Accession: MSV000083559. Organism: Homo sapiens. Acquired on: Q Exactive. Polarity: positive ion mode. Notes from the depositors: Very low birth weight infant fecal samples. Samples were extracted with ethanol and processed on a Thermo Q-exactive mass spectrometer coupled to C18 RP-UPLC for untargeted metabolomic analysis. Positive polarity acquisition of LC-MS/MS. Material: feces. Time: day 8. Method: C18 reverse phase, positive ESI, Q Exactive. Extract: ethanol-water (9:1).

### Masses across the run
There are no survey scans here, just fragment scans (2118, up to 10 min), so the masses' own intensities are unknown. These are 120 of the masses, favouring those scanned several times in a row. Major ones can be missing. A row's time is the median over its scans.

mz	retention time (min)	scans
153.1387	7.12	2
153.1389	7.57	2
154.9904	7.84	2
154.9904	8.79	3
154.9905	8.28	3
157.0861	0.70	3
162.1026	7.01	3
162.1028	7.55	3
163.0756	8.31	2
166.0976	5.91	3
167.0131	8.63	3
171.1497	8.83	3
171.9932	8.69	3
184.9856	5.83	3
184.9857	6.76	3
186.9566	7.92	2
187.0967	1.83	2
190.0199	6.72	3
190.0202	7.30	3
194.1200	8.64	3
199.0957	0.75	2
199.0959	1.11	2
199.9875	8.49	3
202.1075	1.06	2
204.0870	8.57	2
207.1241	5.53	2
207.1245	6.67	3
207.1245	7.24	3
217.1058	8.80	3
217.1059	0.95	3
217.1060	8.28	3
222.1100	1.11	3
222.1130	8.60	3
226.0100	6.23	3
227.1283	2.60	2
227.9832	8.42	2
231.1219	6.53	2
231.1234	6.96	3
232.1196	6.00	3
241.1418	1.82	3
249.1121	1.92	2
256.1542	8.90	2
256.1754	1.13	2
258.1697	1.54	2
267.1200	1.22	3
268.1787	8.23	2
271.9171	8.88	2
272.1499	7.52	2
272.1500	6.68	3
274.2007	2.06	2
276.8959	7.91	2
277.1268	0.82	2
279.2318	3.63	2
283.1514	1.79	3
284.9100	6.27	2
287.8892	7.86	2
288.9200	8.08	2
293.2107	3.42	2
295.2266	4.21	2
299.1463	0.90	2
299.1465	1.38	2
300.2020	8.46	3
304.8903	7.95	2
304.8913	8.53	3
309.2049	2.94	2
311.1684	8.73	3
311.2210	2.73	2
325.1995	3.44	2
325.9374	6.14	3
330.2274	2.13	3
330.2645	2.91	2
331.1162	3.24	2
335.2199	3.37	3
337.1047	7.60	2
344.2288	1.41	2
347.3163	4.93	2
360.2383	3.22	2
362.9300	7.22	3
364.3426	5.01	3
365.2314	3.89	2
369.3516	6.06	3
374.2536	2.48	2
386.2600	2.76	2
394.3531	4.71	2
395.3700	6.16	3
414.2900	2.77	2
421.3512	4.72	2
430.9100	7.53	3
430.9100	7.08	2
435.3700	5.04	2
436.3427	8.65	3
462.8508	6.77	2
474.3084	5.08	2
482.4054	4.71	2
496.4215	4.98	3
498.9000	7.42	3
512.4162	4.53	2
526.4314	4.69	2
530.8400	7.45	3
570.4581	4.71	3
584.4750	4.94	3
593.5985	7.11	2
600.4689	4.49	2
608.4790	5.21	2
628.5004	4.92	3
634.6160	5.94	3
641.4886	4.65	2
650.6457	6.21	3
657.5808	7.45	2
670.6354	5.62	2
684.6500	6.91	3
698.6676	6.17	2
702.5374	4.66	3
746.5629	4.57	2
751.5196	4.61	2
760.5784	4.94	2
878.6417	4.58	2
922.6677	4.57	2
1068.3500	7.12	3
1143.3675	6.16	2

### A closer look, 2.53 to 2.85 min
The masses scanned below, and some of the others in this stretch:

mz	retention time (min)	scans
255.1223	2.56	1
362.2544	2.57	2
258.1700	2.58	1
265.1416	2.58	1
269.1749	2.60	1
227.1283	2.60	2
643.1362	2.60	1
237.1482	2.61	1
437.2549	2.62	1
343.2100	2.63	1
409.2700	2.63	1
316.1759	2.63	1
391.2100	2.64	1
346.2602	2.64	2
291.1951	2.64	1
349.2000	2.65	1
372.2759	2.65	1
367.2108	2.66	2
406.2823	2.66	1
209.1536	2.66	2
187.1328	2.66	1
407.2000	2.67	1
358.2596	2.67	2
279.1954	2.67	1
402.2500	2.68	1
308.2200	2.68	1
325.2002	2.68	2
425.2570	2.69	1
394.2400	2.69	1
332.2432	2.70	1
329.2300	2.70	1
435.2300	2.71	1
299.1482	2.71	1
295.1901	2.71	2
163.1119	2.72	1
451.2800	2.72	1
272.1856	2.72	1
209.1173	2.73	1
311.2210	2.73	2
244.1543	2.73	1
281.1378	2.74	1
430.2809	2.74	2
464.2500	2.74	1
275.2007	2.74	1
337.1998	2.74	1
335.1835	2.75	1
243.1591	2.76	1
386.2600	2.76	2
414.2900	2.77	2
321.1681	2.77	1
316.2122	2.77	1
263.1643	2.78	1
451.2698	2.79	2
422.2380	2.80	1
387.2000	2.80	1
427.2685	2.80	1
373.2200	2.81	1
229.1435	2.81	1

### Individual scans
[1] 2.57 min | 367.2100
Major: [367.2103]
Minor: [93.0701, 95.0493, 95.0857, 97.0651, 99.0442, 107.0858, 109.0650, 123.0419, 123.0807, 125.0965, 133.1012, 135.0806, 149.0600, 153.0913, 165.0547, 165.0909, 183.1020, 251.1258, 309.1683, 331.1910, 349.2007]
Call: C20H31O6+; most likely C20H30O6 as [M+H]+. No structure assigned. This scan alone may not settle the call. Estimated probability 0.78.
Peaks: m/z 93.0701 C7H9+; m/z 95.0493 C6H7O+; m/z 95.0857 C7H11+; m/z 97.0651 C6H9O+; m/z 99.0442 C5H7O2+; m/z 107.0858 C8H11+; m/z 109.0650 C7H9O+; m/z 123.0807 C8H11O+; m/z 125.0965 C8H13O+; m/z 133.1012 C10H13+; m/z 135.0806 C9H11O+; m/z 149.0600 C9H9O2+; m/z 153.0913 C9H13O2+; m/z 165.0547 C9H9O3+; m/z 165.0909 C10H13O2+; m/z 183.1020 C10H15O3+ (loss of C10H16O3); m/z 309.1683 C17H25O5+ (loss of C3H6O); m/z 331.1910 C20H27O4+ (loss of 2 H2O); m/z 349.2007 C20H29O5+ (loss of H2O); m/z 367.2103 C20H31O6+ precursor

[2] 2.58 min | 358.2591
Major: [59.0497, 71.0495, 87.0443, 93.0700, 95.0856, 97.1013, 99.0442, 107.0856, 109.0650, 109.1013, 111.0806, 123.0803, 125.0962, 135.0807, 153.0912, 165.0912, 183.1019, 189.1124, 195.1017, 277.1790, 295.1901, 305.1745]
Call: Ion formula probably C19H36NO5+. This scan alone may not settle the call. Estimated probability 0.71.
Peaks: m/z 59.0497 C3H7O+; m/z 71.0495 C4H7O+; m/z 87.0443 C4H7O2+; m/z 93.0700 C7H9+; m/z 95.0856 C7H11+; m/z 97.1013 C7H13+; m/z 99.0442 C5H7O2+; m/z 107.0856 C8H11+; m/z 109.0650 C7H9O+; m/z 109.1013 C8H13+; m/z 111.0806 C7H11O+; m/z 123.0803 C8H11O+; m/z 125.0962 C8H13O+; m/z 135.0807 C9H11O+; m/z 153.0912 C9H13O2+; m/z 165.0912 C10H13O2+; m/z 183.1019 C10H15O3+ (loss of C9H21NO2); m/z 189.1124 C9H17O4+ (loss of C10H19NO); m/z 195.1017 C11H15O3+; m/z 277.1790 C17H25O3+; m/z 295.1901 C17H27O4+

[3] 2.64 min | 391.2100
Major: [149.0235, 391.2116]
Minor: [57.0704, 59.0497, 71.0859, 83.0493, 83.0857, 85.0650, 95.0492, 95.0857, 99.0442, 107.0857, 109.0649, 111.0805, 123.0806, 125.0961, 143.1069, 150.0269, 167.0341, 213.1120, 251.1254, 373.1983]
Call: Ion formula probably C20H32NaO6+. Estimated probability 0.67.
Peaks: m/z 57.0704 C4H9+; m/z 59.0497 C3H7O+; m/z 71.0859 C5H11+; m/z 83.0493 C5H7O+; m/z 83.0857 C6H11+; m/z 85.0650 C5H9O+; m/z 95.0492 C6H7O+; m/z 95.0857 C7H11+; m/z 99.0442 C5H7O2+; m/z 107.0857 C8H11+; m/z 109.0649 C7H9O+; m/z 111.0805 C7H11O+; m/z 123.0806 C8H11O+; m/z 125.0961 C8H13O+; m/z 143.1069 C8H15O2+; m/z 149.0235 C8H5O3+; m/z 167.0341 C8H7O4+; m/z 213.1120 C11H17O4+ (loss of C9H15NaO2); m/z 251.1254 C12H20NaO4+ (loss of C8H12O2); m/z 373.1983 C20H30NaO5+ (loss of H2O); m/z 391.2116 C20H32NaO6+ precursor

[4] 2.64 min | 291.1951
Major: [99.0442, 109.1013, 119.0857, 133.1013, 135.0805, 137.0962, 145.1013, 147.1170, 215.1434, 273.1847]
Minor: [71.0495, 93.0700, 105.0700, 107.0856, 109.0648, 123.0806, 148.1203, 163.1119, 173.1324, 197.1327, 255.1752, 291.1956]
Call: The ion is C18H27O3+. Estimated probability 1.00.
Peaks: m/z 71.0495 C4H7O+; m/z 93.0700 C7H9+ (loss of C11H18O3); m/z 99.0442 C5H7O2+ (loss of C13H20O); m/z 105.0700 C8H9+ (loss of C10H18O3); m/z 107.0856 C8H11+ (loss of C10H16O3); m/z 109.0648 C7H9O+ (loss of C11H18O2); m/z 109.1013 C8H13+ (loss of C10H14O3); m/z 119.0857 C9H11+ (loss of C9H16O3); m/z 123.0806 C8H11O+ (loss of C10H16O2); m/z 133.1013 C10H13+ (loss of C8H14O3); m/z 135.0805 C9H11O+ (loss of C9H16O2); m/z 137.0962 C9H13O+ (loss of C9H14O2); m/z 145.1013 C11H13+ (loss of C7H14O3); m/z 147.1170 C11H15+ (loss of C7H12O3); m/z 163.1119 C11H15O+ (loss of C7H12O2); m/z 173.1324 C13H17+ (loss of C5H10O3); m/z 197.1327 C15H17+; m/z 215.1434 C15H19O+ (loss of C3H8O2); m/z 255.1752 C18H23O+ (loss of 2 H2O); m/z 273.1847 C18H25O2+ (loss of H2O); m/z 291.1956 C18H27O3+ precursor

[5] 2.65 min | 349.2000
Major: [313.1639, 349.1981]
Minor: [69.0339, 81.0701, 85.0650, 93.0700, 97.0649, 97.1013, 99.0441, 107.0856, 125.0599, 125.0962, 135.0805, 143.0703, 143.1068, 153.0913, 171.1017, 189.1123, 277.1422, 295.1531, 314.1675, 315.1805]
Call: Appears at about the same time as scan 1, and together they fit one molecule, C20H30O6, as [M+H]+ there and [M+H-H2O]+ here. From this scan alone: Small ions: 107.0856 C8H11+, 97.1013 C7H13+, 93.0700 C7H9+, 81.0701 C6H9+.

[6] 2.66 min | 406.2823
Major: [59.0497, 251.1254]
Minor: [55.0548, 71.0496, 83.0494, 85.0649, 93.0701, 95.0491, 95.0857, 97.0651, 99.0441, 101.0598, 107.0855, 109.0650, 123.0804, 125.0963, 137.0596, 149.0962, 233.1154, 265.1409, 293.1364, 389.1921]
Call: Ion formula probably C20H40NO7+. This scan alone may not settle the call. Much of the strong signal is not assigned to this ion.

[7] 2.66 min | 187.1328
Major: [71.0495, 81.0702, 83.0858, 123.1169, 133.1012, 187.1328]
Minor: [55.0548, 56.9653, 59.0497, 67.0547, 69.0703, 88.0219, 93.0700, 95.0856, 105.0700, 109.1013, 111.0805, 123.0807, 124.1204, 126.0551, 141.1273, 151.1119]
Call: C10H19O3+; most likely C10H18O3 as [M+H]+. No structure assigned. Estimated probability 0.96.
Peaks: m/z 55.0548 C4H7+ (loss of C6H12O3); m/z 59.0497 C3H7O+ (loss of C7H12O2); m/z 67.0547 C5H7+ (loss of C5H12O3); m/z 69.0703 C5H9+ (loss of C5H10O3); m/z 71.0495 C4H7O+ (loss of C6H12O2); m/z 81.0702 C6H9+ (loss of C4H10O3); m/z 83.0858 C6H11+ (loss of C4H8O3); m/z 93.0700 C7H9+; m/z 95.0856 C7H11+ (loss of C3H8O3); m/z 105.0700 C8H9+; m/z 109.1013 C8H13+ (loss of C2H6O3); m/z 111.0805 C7H11O+ (loss of C3H8O2); m/z 123.0807 C8H11O+; m/z 123.1169 C9H15+ (loss of CH2O2 + H2O); m/z 133.1012 C10H13+ (loss of 3 H2O); m/z 141.1273 C9H17O+ (loss of CH2O2); m/z 151.1119 C10H15O+ (loss of 2 H2O); m/z 187.1328 C10H19O3+ precursor

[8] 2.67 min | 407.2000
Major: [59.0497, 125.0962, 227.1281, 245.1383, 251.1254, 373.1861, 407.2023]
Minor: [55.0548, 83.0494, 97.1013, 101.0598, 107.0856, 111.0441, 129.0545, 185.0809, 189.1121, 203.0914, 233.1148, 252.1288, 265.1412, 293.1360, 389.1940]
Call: Small ions: 107.0856 C8H11+, 97.1013 C7H13+, 59.0497 C3H7O+, 55.0548 C4H7+.

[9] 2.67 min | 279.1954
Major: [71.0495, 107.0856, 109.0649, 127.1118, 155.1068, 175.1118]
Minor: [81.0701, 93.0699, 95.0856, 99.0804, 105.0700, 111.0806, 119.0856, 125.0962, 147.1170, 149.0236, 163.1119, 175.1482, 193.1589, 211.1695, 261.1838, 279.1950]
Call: The ion is C17H27O3+. Estimated probability 0.99.
Peaks: m/z 71.0495 C4H7O+; m/z 81.0701 C6H9+ (loss of C11H18O3); m/z 93.0699 C7H9+ (loss of C10H18O3); m/z 95.0856 C7H11+ (loss of C10H16O3); m/z 99.0804 C6H11O+ (loss of C11H16O2); m/z 105.0700 C8H9+ (loss of C9H18O3); m/z 107.0856 C8H11+ (loss of C9H16O3); m/z 109.0649 C7H9O+ (loss of C10H18O2); m/z 111.0806 C7H11O+ (loss of C10H16O2); m/z 119.0856 C9H11+ (loss of C8H16O3); m/z 125.0962 C8H13O+ (loss of C9H14O2); m/z 127.1118 C8H15O+ (loss of C9H12O2); m/z 147.1170 C11H15+ (loss of C6H12O3); m/z 155.1068 C9H15O2+ (loss of C8H12O); m/z 163.1119 C11H15O+ (loss of C6H12O2); m/z 175.1118 C12H15O+ (loss of C5H12O2); m/z 175.1482 C13H19+ (loss of C4H8O3); m/z 193.1589 C13H21O+ (loss of C4H6O2); m/z 211.1695 C13H23O2+ (loss of C4H4O); m/z 261.1838 C17H25O2+ (loss of H2O); m/z 279.1950 C17H27O3+ precursor

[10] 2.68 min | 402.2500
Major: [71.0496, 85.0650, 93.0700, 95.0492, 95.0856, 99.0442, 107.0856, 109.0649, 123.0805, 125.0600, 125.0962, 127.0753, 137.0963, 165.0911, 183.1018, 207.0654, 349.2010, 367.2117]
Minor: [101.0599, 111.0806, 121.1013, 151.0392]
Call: C20H36NO7+; most likely C20H32O7 as [M+NH4]+. No structure assigned. Estimated probability 0.98.
Peaks: m/z 71.0496 C4H7O+; m/z 85.0650 C5H9O+; m/z 93.0700 C7H9+; m/z 95.0492 C6H7O+; m/z 95.0856 C7H11+; m/z 99.0442 C5H7O2+; m/z 101.0599 C5H9O2+; m/z 107.0856 C8H11+; m/z 109.0649 C7H9O+; m/z 111.0806 C7H11O+; m/z 121.1013 C9H13+; m/z 123.0805 C8H11O+; m/z 125.0600 C7H9O2+; m/z 125.0962 C8H13O+; m/z 127.0753 C7H11O2+; m/z 137.0963 C9H13O+; m/z 151.0392 C8H7O3+; m/z 165.0911 C10H13O2+; m/z 183.1018 C10H15O3+; m/z 207.0654 C11H11O4+; m/z 349.2010 C20H29O5+ (loss of 2 H2O + NH3); m/z 367.2117 C20H31O6+ (loss of H2O + NH3)

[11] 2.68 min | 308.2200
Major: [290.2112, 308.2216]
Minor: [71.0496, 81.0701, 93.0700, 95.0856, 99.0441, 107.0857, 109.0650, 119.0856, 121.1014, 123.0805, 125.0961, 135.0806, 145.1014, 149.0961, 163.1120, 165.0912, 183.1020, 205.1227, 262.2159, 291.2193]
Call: The ion is C18H30NO3+. Estimated probability 1.00.
Peaks: m/z 71.0496 C4H7O+; m/z 81.0701 C6H9+; m/z 93.0700 C7H9+; m/z 95.0856 C7H11+; m/z 99.0441 C5H7O2+; m/z 107.0857 C8H11+; m/z 109.0650 C7H9O+ (loss of C11H21NO2); m/z 119.0856 C9H11+ (loss of C9H19NO3); m/z 121.1014 C9H13+ (loss of C9H17NO3); m/z 123.0805 C8H11O+ (loss of C10H19NO2); m/z 125.0961 C8H13O+ (loss of C10H17NO2); m/z 135.0806 C9H11O+ (loss of C9H19NO2); m/z 145.1014 C11H13+ (loss of C7H17NO3); m/z 149.0961 C10H13O+ (loss of C8H17NO2); m/z 163.1120 C11H15O+ (loss of C7H15NO2); m/z 165.0912 C10H13O2+ (loss of C8H17NO); m/z 183.1020 C10H15O3+ (loss of C8H15N); m/z 205.1227 C13H17O2+ (loss of C5H13NO); m/z 262.2159 C17H28NO+ (loss of CH2O2); m/z 290.2112 C18H28NO2+ (loss of H2O); m/z 291.2193 C18H29NO2+•; m/z 308.2216 C18H30NO3+ precursor

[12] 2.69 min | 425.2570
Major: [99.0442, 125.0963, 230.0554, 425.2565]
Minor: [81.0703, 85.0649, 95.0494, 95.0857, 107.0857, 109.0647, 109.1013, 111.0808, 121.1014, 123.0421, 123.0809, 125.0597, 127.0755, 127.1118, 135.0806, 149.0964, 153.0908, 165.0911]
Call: Small ions: 121.1014 C9H13+, 109.1013 C8H13+, 107.0857 C8H11+, 95.0857 C7H11+, 81.0703 C6H9+.

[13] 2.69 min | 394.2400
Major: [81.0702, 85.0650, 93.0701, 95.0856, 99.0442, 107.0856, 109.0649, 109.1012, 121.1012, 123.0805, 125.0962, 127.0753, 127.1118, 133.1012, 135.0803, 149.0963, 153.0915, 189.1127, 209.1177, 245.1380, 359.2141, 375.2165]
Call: Small ions: 133.1012 C10H13+, 121.1012 C9H13+, 109.1012 C8H13+, 107.0856 C8H11+, 95.0856 C7H11+, 93.0701 C7H9+, 81.0702 C6H9+.

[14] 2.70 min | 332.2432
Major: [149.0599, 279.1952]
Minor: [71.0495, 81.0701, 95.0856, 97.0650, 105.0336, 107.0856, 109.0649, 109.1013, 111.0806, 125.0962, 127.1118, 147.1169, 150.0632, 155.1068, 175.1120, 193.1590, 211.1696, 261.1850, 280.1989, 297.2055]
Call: C17H34NO5+; most likely C17H30O5 as [M+NH4]+. No structure assigned. Estimated probability 0.79.
Peaks: m/z 71.0495 C4H7O+; m/z 81.0701 C6H9+; m/z 95.0856 C7H11+; m/z 97.0650 C6H9O+; m/z 105.0336 C7H5O+; m/z 107.0856 C8H11+; m/z 109.0649 C7H9O+; m/z 109.1013 C8H13+; m/z 111.0806 C7H11O+; m/z 125.0962 C8H13O+; m/z 127.1118 C8H15O+; m/z 147.1169 C11H15+; m/z 149.0599 C9H9O2+; m/z 155.1068 C9H15O2+ (loss of C8H19NO3); m/z 175.1120 C12H15O+; m/z 211.1696 C13H23O2+ (loss of C4H11NO3); m/z 261.1850 C17H25O2+; m/z 279.1952 C17H27O3+ (loss of 2 H2O + NH3); m/z 297.2055 C17H29O4+ (loss of H2O + NH3)

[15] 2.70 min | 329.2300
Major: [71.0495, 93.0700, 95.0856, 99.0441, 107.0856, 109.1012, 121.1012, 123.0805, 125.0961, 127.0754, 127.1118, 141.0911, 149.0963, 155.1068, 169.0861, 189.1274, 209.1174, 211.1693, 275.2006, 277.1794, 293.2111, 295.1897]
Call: C18H33O5+; most likely C18H32O5 as [M+H]+. No structure assigned. Estimated probability 0.83.
Peaks: m/z 71.0495 C4H7O+; m/z 93.0700 C7H9+; m/z 95.0856 C7H11+; m/z 99.0441 C5H7O2+; m/z 107.0856 C8H11+; m/z 109.1012 C8H13+; m/z 121.1012 C9H13+; m/z 123.0805 C8H11O+; m/z 125.0961 C8H13O+; m/z 127.0754 C7H11O2+; m/z 127.1118 C8H15O+; m/z 141.0911 C8H13O2+ (loss of C10H20O3); m/z 149.0963 C10H13O+; m/z 155.1068 C9H15O2+ (loss of C9H18O3); m/z 169.0861 C9H13O3+ (loss of C9H20O2); m/z 211.1693 C13H23O2+ (loss of C5H10O3); m/z 275.2006 C18H27O2+ (loss of 3 H2O); m/z 277.1794 C17H25O3+; m/z 293.2111 C18H29O3+ (loss of 2 H2O); m/z 295.1897 C17H27O4+

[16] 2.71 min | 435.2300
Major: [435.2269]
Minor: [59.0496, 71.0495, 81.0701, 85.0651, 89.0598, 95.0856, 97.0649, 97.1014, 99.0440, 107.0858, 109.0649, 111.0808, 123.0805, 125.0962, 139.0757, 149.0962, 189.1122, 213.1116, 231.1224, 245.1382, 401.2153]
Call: Ion formula probably C26H36KO3+. Another ion of the same compound would help confirm this. Estimated probability 0.82.
Peaks: m/z 59.0496 C3H7O+; m/z 71.0495 C4H7O+; m/z 81.0701 C6H9+; m/z 85.0651 C5H9O+; m/z 95.0856 C7H11+; m/z 97.0649 C6H9O+; m/z 97.1014 C7H13+; m/z 99.0440 C5H7O2+; m/z 107.0858 C8H11+; m/z 109.0649 C7H9O+; m/z 111.0808 C7H11O+; m/z 123.0805 C8H11O+; m/z 125.0962 C8H13O+; m/z 139.0757 C8H11O2+; m/z 149.0962 C10H13O+; m/z 435.2269 C26H36KO3+ precursor

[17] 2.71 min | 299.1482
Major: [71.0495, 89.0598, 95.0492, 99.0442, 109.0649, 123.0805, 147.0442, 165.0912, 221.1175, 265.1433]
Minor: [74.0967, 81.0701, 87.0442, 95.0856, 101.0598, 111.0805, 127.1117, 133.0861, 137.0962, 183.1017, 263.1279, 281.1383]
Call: Ion formula probably C15H23O6+. This scan alone may not settle the call. Estimated probability 0.78.
Peaks: m/z 71.0495 C4H7O+; m/z 81.0701 C6H9+; m/z 87.0442 C4H7O2+; m/z 89.0598 C4H9O2+; m/z 95.0492 C6H7O+; m/z 95.0856 C7H11+; m/z 99.0442 C5H7O2+; m/z 101.0598 C5H9O2+ (loss of C10H14O4); m/z 109.0649 C7H9O+ (loss of C8H14O5); m/z 111.0805 C7H11O+ (loss of C8H12O5); m/z 123.0805 C8H11O+ (loss of C7H12O5); m/z 127.1117 C8H15O+ (loss of C7H8O5); m/z 133.0861 C6H13O3+ (loss of C9H10O3); m/z 137.0962 C9H13O+ (loss of C6H10O5); m/z 147.0442 C9H7O2+; m/z 165.0912 C10H13O2+ (loss of C5H10O4); m/z 183.1017 C10H15O3+ (loss of C5H8O3); m/z 221.1175 C13H17O3+ (loss of C2H6O3); m/z 263.1279 C15H19O4+ (loss of 2 H2O); m/z 281.1383 C15H21O5+ (loss of H2O)

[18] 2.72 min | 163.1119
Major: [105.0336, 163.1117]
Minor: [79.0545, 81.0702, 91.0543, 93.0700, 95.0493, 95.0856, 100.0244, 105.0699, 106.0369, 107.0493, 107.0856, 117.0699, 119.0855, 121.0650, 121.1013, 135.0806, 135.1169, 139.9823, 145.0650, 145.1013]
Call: The ion is C11H15O+. Estimated probability 1.00.
Peaks: m/z 79.0545 C6H7+ (loss of C5H8O); m/z 81.0702 C6H9+ (loss of C5H6O); m/z 91.0543 C7H7+ (loss of C4H8O); m/z 93.0700 C7H9+ (loss of C4H6O); m/z 95.0493 C6H7O+ (loss of C5H8); m/z 95.0856 C7H11+ (loss of C4H4O); m/z 105.0336 C7H5O+ (loss of C4H10); m/z 105.0699 C8H9+ (loss of C3H6O); m/z 107.0493 C7H7O+ (loss of C4H8); m/z 107.0856 C8H11+ (loss of C3H4O); m/z 117.0699 C9H9+ (loss of C2H6O); m/z 119.0855 C9H11+ (loss of C2H4O); m/z 121.0650 C8H9O+ (loss of C3H6); m/z 121.1013 C9H13+ (loss of C2H2O); m/z 135.0806 C9H11O+ (loss of C2H4); m/z 135.1169 C10H15+ (loss of CO); m/z 145.1013 C11H13+ (loss of H2O); m/z 163.1117 C11H15O+ precursor

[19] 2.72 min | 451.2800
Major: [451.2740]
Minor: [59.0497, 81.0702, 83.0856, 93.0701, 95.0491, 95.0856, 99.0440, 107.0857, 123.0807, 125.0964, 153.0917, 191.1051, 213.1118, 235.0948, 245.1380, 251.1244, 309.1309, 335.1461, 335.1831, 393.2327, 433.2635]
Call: Small ions: 107.0857 C8H11+, 95.0856 C7H11+, 93.0701 C7H9+, 83.0856 C6H11+, 81.0702 C6H9+, 59.0497 C3H7O+.

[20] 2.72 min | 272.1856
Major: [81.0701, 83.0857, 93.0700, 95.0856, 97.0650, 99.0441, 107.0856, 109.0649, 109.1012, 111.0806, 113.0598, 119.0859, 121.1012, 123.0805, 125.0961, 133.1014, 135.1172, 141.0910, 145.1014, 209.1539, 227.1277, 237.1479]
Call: The ion is C14H26NO4+. Estimated probability 0.99.
Peaks: m/z 81.0701 C6H9+ (loss of C8H17NO4); m/z 83.0857 C6H11+ (loss of C8H15NO4); m/z 93.0700 C7H9+ (loss of C7H17NO4); m/z 95.0856 C7H11+ (loss of C7H15NO4); m/z 97.0650 C6H9O+ (loss of C8H17NO3); m/z 99.0441 C5H7O2+ (loss of C9H19NO2); m/z 107.0856 C8H11+ (loss of C6H15NO4); m/z 109.0649 C7H9O+ (loss of C7H17NO3); m/z 109.1012 C8H13+ (loss of C6H13NO4); m/z 111.0806 C7H11O+ (loss of C7H15NO3); m/z 113.0598 C6H9O2+ (loss of C8H17NO2); m/z 119.0859 C9H11+; m/z 121.1012 C9H13+ (loss of C5H13NO4); m/z 123.0805 C8H11O+ (loss of C6H15NO3); m/z 125.0961 C8H13O+ (loss of C6H13NO3); m/z 133.1014 C10H13+; m/z 135.1172 C10H15+ (loss of C4H11NO4); m/z 141.0910 C8H13O2+ (loss of C6H13NO2); m/z 145.1014 C11H13+; m/z 209.1539 C13H21O2+ (loss of CH5NO2); m/z 227.1277 C12H19O4+ (loss of C2H7N); m/z 237.1479 C14H21O3+ (loss of H2O + NH3)

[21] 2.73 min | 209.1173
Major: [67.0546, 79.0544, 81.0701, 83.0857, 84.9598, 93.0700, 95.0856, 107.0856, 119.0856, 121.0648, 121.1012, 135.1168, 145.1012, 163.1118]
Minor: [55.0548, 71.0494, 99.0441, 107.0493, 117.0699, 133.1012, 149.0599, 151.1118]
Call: Level 3: related to the [M+H]+ ion of Dihydroactinidiolide, CC1(C)CCCC2(C)OC(=O)C=C12, with +CO (+27.9949 Da). 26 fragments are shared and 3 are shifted. Ion C12H17O3+, neutral C12H16O3. The scaffold is a hypothesis.
Peaks: m/z 55.0548 C4H7+ (loss of C8H10O3); m/z 67.0546 C5H7+ (loss of C7H10O3); m/z 71.0494 C4H7O+ (loss of C8H10O2); m/z 79.0544 C6H7+ (loss of C6H10O3); m/z 81.0701 C6H9+ (loss of C6H8O3); m/z 93.0700 C7H9+ (loss of C5H8O3); m/z 95.0856 C7H11+ (loss of C5H6O3); m/z 107.0493 C7H7O+ (loss of C5H10O2); m/z 107.0856 C8H11+ (loss of C4H6O3); m/z 117.0699 C9H9+ (loss of C3H8O3); m/z 119.0856 C9H11+ (loss of C3H6O3); m/z 121.0648 C8H9O+ (loss of C4H8O2); m/z 121.1012 C9H13+ (loss of C3H4O3); m/z 135.1168 C10H15+ (loss of C2H2O3); m/z 145.1012 C11H13+ (loss of CH2O2 + H2O); m/z 149.0599 C9H9O2+ (loss of C3H8O); m/z 163.1118 C11H15O+ (loss of CH2O2)

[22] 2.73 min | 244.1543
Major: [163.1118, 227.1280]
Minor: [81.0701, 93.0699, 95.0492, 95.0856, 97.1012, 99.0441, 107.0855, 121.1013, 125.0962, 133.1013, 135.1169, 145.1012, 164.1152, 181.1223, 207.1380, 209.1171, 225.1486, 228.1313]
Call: The ion is C12H22NO4+. Estimated probability 1.00.
Peaks: m/z 81.0701 C6H9+ (loss of C6H13NO4); m/z 93.0699 C7H9+ (loss of C5H13NO4); m/z 95.0492 C6H7O+ (loss of C6H15NO3); m/z 95.0856 C7H11+ (loss of C5H11NO4); m/z 97.1012 C7H13+ (loss of C5H9NO4); m/z 99.0441 C5H7O2+ (loss of C7H15NO2); m/z 107.0855 C8H11+ (loss of C4H11NO4); m/z 121.1013 C9H13+ (loss of C3H9NO4); m/z 125.0962 C8H13O+ (loss of C4H9NO3); m/z 133.1013 C10H13+; m/z 135.1169 C10H15+ (loss of C2H7NO4); m/z 145.1012 C11H13+; m/z 163.1118 C11H15O+; m/z 181.1223 C11H17O2+ (loss of CH5NO2); m/z 209.1171 C12H17O3+ (loss of H2O + NH3); m/z 227.1280 C12H19O4+ (loss of NH3)

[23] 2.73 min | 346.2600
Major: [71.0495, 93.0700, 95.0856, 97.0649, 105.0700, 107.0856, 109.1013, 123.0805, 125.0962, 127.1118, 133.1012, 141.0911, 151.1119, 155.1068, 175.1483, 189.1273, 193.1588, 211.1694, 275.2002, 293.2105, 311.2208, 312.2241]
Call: C18H36NO5+; most likely C18H32O5 as [M+NH4]+. No structure assigned. Estimated probability 0.92.
Peaks: m/z 71.0495 C4H7O+; m/z 93.0700 C7H9+; m/z 95.0856 C7H11+; m/z 97.0649 C6H9O+; m/z 105.0700 C8H9+; m/z 107.0856 C8H11+; m/z 109.1013 C8H13+; m/z 123.0805 C8H11O+; m/z 125.0962 C8H13O+; m/z 127.1118 C8H15O+; m/z 133.1012 C10H13+; m/z 141.0911 C8H13O2+; m/z 151.1119 C10H15O+; m/z 155.1068 C9H15O2+ (loss of C9H21NO3); m/z 175.1483 C13H19+; m/z 189.1273 C13H17O+; m/z 211.1694 C13H23O2+ (loss of C5H13NO3); m/z 275.2002 C18H27O2+; m/z 293.2105 C18H29O3+ (loss of 2 H2O + NH3); m/z 311.2208 C18H31O4+ (loss of H2O + NH3)

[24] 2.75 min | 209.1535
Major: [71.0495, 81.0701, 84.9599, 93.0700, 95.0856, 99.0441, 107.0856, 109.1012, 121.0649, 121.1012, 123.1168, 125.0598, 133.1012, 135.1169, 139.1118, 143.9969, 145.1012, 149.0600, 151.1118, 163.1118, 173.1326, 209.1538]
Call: C13H21O2+; most likely C13H20O2 as [M+H]+. No structure assigned. Estimated probability 0.85.
Peaks: m/z 71.0495 C4H7O+ (loss of C9H14O); m/z 81.0701 C6H9+ (loss of C7H12O2); m/z 93.0700 C7H9+ (loss of C6H12O2); m/z 95.0856 C7H11+ (loss of C6H10O2); m/z 99.0441 C5H7O2+ (loss of C8H14); m/z 107.0856 C8H11+ (loss of C5H10O2); m/z 109.1012 C8H13+ (loss of C5H8O2); m/z 121.0649 C8H9O+ (loss of C5H12O); m/z 121.1012 C9H13+ (loss of C4H8O2); m/z 123.1168 C9H15+ (loss of C4H6O2); m/z 125.0598 C7H9O2+ (loss of C6H12); m/z 133.1012 C10H13+ (loss of C3H8O2); m/z 135.1169 C10H15+ (loss of C3H6O2); m/z 139.1118 C9H15O+ (loss of C4H6O); m/z 145.1012 C11H13+; m/z 151.1118 C10H15O+ (loss of C3H6O); m/z 163.1118 C11H15O+ (loss of C2H6O); m/z 173.1326 C13H17+ (loss of 2 H2O); m/z 209.1538 C13H21O2+ precursor
Candidates for C13H20O2 [M+H]+, with the chance of each: CC(=O)C=CC12OC1(C)CCCC2(C)C 14%; none of these 86%

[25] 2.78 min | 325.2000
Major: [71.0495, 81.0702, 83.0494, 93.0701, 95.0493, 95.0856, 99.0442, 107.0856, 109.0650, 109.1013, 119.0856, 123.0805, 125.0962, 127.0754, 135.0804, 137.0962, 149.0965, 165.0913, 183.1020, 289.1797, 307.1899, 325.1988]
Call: The ion is C18H29O5+. Estimated probability 1.00.
Peaks: m/z 71.0495 C4H7O+; m/z 81.0702 C6H9+; m/z 83.0494 C5H7O+; m/z 93.0701 C7H9+; m/z 95.0493 C6H7O+; m/z 95.0856 C7H11+; m/z 99.0442 C5H7O2+; m/z 107.0856 C8H11+; m/z 109.0650 C7H9O+; m/z 109.1013 C8H13+; m/z 119.0856 C9H11+; m/z 123.0805 C8H11O+; m/z 125.0962 C8H13O+; m/z 127.0754 C7H11O2+ (loss of C11H18O3); m/z 135.0804 C9H11O+ (loss of C9H18O4); m/z 137.0962 C9H13O+ (loss of C9H16O4); m/z 149.0965 C10H13O+ (loss of C8H16O4); m/z 165.0913 C10H13O2+ (loss of C8H16O3); m/z 183.1020 C10H15O3+ (loss of C8H14O2); m/z 289.1797 C18H25O3+ (loss of 2 H2O); m/z 307.1899 C18H27O4+ (loss of H2O); m/z 325.1988 C18H29O5+ precursor

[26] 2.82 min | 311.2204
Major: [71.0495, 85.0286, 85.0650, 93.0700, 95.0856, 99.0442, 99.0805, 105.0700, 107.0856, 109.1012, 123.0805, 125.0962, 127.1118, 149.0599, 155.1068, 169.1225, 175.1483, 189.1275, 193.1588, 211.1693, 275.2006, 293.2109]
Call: Appears at about the same time as scan 15, and the two masses fit one molecule, C18H32O5, as [M+H]+ there and [M+H-H2O]+ here. That would make the ion C18H31O4+.
Peaks: m/z 71.0495 C4H7O+; m/z 85.0286 C4H5O2+; m/z 85.0650 C5H9O+; m/z 93.0700 C7H9+; m/z 95.0856 C7H11+; m/z 99.0442 C5H7O2+; m/z 99.0805 C6H11O+; m/z 105.0700 C8H9+; m/z 107.0856 C8H11+; m/z 109.1012 C8H13+; m/z 123.0805 C8H11O+ (loss of C10H20O3); m/z 125.0962 C8H13O+ (loss of C10H18O3); m/z 127.1118 C8H15O+ (loss of C10H16O3); m/z 149.0599 C9H9O2+; m/z 155.1068 C9H15O2+ (loss of C9H16O2); m/z 169.1225 C10H17O2+ (loss of C8H14O2); m/z 175.1483 C13H19+ (loss of C5H12O4); m/z 193.1588 C13H21O+ (loss of C5H10O3); m/z 211.1693 C13H23O2+ (loss of C5H8O2); m/z 275.2006 C18H27O2+ (loss of 2 H2O); m/z 293.2109 C18H29O3+ (loss of H2O)

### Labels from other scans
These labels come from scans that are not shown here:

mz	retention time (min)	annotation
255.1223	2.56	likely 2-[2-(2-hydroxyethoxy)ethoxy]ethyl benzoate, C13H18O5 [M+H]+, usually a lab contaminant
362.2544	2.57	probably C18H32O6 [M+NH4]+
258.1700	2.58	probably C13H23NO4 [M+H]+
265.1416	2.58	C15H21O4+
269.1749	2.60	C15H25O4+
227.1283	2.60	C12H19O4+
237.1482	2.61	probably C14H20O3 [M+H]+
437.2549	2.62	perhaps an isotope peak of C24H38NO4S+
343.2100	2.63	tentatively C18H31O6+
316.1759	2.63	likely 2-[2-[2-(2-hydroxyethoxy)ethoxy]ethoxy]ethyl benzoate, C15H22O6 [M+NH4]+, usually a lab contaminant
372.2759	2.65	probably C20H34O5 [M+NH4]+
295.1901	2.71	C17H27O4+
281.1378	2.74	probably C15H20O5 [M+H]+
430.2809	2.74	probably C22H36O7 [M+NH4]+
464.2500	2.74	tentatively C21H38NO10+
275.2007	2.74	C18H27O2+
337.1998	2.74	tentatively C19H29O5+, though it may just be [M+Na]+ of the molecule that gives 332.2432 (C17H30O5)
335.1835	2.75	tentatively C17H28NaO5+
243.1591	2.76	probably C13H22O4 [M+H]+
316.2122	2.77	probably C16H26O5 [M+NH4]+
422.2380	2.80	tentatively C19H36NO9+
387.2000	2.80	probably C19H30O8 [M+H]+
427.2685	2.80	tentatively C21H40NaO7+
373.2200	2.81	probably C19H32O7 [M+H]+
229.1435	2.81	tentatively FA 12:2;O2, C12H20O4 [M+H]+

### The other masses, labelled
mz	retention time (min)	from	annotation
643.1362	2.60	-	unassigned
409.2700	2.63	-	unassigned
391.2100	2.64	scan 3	tentatively C20H32NaO6+
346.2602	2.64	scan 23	probably C18H32O5 [M+NH4]+
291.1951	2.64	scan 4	C18H27O3+
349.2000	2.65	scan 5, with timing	probably [M+H-H2O]+ of the molecule that gives 367.2108 (C20H30O6)
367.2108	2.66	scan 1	probably C20H30O6 [M+H]+
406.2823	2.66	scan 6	tentatively C20H40NO7+ (the spectrum may be mixed)
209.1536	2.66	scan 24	probably C13H20O2 [M+H]+
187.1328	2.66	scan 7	probably C10H18O3 [M+H]+
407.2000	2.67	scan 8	unassigned
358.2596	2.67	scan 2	tentatively C19H36NO5+
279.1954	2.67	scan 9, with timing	probably [M+H-2H2O]+ of the molecule that gives 332.2432 (C17H30O5)
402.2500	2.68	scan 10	probably C20H32O7 [M+NH4]+
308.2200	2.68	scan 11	C18H30NO3+
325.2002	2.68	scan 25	C18H29O5+
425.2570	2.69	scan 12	unassigned
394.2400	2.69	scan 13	unassigned
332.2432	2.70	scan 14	probably C17H30O5 [M+NH4]+
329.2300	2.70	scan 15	probably C18H32O5 [M+H]+
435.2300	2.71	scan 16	tentatively C26H36KO3+
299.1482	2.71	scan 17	tentatively C15H23O6+
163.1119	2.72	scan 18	C11H15O+
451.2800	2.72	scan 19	unassigned
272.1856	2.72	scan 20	C14H26NO4+
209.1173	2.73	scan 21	probably C12H16O3 [M+H]+
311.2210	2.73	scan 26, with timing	probably [M+H-H2O]+ of the molecule that gives 329.2300 (C18H32O5)
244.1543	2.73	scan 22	C12H22NO4+
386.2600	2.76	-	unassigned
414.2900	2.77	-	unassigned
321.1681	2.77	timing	probably [M+Na]+ of the molecule that gives 316.2122 (C16H26O5)
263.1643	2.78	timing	probably [M+H-2H2O]+ of the molecule that gives 316.2122 (C16H26O5)
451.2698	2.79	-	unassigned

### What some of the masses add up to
- At 2.66 min, 2 masses probably come from one molecule, C20H30O6: 367.2108 [M+H]+ and 349.2000 [M+H-H2O]+.
- At 2.70 min, 2 masses probably come from one molecule, C17H30O5: 332.2432 [M+NH4]+ and 279.1954 [M+H-2H2O]+.
- At 2.70 min, 2 masses probably come from one molecule, C18H32O5: 329.2300 [M+H]+ and 311.2210 [M+H-H2O]+.
- At 2.77 min, 3 masses probably come from one molecule, C16H26O5: 316.2122 [M+NH4]+, 321.1681 [M+Na]+ and 263.1643 [M+H-2H2O]+.